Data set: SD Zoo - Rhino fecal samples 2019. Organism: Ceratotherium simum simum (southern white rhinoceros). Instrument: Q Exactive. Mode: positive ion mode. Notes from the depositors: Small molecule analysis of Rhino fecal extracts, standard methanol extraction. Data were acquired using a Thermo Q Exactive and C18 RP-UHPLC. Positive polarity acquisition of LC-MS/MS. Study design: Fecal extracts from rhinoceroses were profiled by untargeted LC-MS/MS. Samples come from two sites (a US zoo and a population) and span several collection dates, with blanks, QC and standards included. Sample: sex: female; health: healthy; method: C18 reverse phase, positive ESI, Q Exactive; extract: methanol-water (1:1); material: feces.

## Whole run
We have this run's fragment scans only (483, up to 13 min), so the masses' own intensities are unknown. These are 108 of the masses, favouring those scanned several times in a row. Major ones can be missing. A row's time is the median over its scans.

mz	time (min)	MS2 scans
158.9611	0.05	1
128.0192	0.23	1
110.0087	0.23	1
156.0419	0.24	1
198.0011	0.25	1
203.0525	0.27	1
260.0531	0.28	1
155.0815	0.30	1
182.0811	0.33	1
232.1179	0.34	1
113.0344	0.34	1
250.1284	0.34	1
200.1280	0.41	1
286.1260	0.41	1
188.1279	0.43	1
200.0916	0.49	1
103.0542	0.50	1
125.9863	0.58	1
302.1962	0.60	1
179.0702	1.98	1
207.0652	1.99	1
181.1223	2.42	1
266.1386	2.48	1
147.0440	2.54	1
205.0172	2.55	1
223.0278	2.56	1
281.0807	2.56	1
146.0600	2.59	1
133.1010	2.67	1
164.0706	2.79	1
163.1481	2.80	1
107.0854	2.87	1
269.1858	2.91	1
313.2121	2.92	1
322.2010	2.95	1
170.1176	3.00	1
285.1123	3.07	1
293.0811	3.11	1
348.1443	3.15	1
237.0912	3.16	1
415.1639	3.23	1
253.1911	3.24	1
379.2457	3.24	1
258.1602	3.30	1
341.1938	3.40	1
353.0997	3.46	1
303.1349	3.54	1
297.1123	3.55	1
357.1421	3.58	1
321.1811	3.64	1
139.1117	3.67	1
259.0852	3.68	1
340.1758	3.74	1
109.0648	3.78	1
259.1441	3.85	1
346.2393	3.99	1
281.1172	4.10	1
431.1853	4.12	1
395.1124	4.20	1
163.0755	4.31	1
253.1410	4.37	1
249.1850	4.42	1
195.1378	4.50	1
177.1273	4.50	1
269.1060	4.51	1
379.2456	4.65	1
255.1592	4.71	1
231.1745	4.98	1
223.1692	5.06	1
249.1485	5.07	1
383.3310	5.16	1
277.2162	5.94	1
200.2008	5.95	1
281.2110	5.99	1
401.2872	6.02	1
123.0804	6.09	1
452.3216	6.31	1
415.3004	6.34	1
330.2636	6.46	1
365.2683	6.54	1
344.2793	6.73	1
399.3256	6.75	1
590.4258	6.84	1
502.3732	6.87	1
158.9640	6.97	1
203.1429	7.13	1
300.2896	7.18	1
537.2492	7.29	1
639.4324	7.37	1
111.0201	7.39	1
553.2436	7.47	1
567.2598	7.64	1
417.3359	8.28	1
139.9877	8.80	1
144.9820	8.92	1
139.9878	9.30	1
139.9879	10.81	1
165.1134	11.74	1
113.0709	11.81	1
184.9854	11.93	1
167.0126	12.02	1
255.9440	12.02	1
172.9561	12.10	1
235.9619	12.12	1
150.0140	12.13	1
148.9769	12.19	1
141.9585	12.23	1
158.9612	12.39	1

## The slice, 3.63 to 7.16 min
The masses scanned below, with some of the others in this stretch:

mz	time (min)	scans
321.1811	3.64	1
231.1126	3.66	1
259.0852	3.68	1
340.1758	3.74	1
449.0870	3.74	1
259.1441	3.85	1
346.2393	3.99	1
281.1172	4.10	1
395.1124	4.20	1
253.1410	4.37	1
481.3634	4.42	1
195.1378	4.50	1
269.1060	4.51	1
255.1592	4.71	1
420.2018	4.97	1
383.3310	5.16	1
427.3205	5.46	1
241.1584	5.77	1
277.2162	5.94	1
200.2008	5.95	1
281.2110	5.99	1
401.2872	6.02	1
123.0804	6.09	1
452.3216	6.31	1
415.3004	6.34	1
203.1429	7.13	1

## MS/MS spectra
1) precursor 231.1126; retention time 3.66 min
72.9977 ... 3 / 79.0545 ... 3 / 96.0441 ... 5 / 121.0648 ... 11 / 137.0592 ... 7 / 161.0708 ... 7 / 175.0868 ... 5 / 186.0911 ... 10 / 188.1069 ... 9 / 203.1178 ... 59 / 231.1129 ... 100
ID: Ion formula C13H15N2O2+; adduct and structure open. Confidence 0.99.
Peak assignments: 79.0545 C6H7+; 96.0441 C5H6NO+; 121.0648 C8H9O+; 137.0592 C8H9O2+; 161.0708 C9H9N2O+; 175.0868 C10H11N2O+; 186.0911 C12H12NO+; 188.1069 C12H14NO+; 203.1178 C12H15N2O+; 231.1129 C13H15N2O2+ precursor

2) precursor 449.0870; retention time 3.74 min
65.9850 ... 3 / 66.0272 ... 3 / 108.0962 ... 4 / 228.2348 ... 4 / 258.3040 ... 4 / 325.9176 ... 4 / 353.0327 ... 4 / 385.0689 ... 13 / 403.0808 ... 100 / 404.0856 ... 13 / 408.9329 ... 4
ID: Tentative composition C24H17O9+. This scan alone may not settle the call. Confidence 0.73.
Peak assignments: 403.0808 C23H15O7+

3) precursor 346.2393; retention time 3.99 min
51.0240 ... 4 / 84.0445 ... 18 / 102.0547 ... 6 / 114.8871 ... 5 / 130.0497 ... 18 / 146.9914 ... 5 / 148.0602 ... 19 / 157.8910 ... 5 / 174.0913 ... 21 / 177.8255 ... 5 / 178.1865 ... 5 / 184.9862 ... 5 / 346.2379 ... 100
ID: By mass alone: 130.0497 C5H8NO3+, 102.0547 C4H8NO2+, 84.0445 C4H6NO+. No confident formula. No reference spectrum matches.

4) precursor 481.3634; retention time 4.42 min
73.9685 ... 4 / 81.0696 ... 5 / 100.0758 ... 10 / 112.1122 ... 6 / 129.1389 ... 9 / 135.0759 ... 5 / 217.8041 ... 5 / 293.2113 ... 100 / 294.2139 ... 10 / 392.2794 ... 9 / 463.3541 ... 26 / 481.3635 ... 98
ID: Tentative composition C27H49N2O5+. Confidence 0.73.
Peak assignments: 81.0696 C6H9+; 100.0758 C5H10NO+; 112.1122 C7H14N+; 129.1389 C7H17N2+; 135.0759 C4H11N2O3+; 293.2113 C18H29O3+; 392.2794 C23H38NO4+; 463.3541 C27H47N2O4+; 481.3635 C27H49N2O5+ precursor

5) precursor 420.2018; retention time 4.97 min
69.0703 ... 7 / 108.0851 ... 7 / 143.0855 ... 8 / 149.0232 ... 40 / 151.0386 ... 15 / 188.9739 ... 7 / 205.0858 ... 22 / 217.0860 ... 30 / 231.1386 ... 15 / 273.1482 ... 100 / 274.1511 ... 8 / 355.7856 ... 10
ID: Tentative composition C22H30NO7+. Confidence 0.74.
Peak assignments: 69.0703 C5H9+; 143.0855 C11H11+; 149.0232 C8H5O3+; 151.0386 C8H7O3+; 205.0858 C12H13O3+; 217.0860 C13H13O3+; 231.1386 C15H19O2+; 273.1482 C17H21O3+

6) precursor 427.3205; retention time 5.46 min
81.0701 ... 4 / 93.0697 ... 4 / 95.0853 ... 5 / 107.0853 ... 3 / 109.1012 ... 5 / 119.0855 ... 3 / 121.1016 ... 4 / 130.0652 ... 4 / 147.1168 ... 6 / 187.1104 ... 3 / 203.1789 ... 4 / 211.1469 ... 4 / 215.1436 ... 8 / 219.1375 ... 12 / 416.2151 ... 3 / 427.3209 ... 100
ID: Tentative composition C28H43O3+. Confidence 0.77.
Peak assignments: 81.0701 C6H9+; 93.0697 C7H9+; 95.0853 C7H11+; 107.0853 C8H11+; 109.1012 C8H13+; 119.0855 C9H11+; 121.1016 C9H13+; 147.1168 C11H15+; 203.1789 C15H23+; 215.1436 C15H19O+; 219.1375 C14H19O2+; 427.3209 C28H43O3+ precursor

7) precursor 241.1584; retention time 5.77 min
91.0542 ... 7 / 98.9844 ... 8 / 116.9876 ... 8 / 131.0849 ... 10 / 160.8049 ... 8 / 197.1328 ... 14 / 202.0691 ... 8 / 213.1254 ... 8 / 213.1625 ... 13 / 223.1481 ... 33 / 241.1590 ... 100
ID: Ion formula C17H21O+; adduct and structure open. This scan alone may not settle the call. Confidence 0.97.
Peak assignments: 91.0542 C7H7+; 131.0849 C10H11+; 197.1328 C15H17+; 223.1481 C17H19+; 241.1590 C17H21O+ precursor

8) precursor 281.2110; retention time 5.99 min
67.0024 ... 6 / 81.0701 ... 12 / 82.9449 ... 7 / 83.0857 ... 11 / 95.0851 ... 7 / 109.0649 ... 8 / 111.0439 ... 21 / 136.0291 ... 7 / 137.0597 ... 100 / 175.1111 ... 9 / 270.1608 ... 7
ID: Ion formula C17H29O3+; adduct and structure open. Confidence 0.99.
Peak assignments: 81.0701 C6H9+; 83.0857 C6H11+; 95.0851 C7H11+; 109.0649 C7H9O+; 111.0439 C6H7O2+; 137.0597 C8H9O2+

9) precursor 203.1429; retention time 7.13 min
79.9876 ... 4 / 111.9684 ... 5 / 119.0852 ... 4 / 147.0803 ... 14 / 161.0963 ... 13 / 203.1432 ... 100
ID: C14H19O+; most likely C14H18O as [M+H]+. No structure assigned. Confidence 0.73.
Peak assignments: 119.0852 C9H11+; 147.0803 C10H11O+; 161.0963 C11H13O+; 203.1432 C14H19O+ precursor

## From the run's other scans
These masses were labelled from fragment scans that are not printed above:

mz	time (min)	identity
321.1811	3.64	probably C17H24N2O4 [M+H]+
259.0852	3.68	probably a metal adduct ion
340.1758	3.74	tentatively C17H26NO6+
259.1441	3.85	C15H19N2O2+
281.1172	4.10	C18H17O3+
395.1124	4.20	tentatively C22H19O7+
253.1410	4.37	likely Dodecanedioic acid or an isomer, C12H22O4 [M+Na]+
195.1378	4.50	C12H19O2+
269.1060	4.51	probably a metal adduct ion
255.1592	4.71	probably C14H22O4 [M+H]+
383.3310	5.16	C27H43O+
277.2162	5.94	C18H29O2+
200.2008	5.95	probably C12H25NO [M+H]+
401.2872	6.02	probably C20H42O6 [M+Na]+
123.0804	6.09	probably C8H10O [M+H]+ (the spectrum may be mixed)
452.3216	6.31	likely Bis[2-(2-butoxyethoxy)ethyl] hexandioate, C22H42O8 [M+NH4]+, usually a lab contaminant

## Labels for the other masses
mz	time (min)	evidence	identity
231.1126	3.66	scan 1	C13H15N2O2+
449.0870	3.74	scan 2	tentatively C24H17O9+
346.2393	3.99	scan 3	unknown
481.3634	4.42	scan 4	tentatively C27H49N2O5+
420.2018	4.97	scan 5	tentatively C22H30NO7+
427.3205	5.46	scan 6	tentatively C28H43O3+
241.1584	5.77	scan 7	probably C17H21O+
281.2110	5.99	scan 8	C17H29O3+
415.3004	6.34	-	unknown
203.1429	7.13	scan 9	probably C14H18O [M+H]+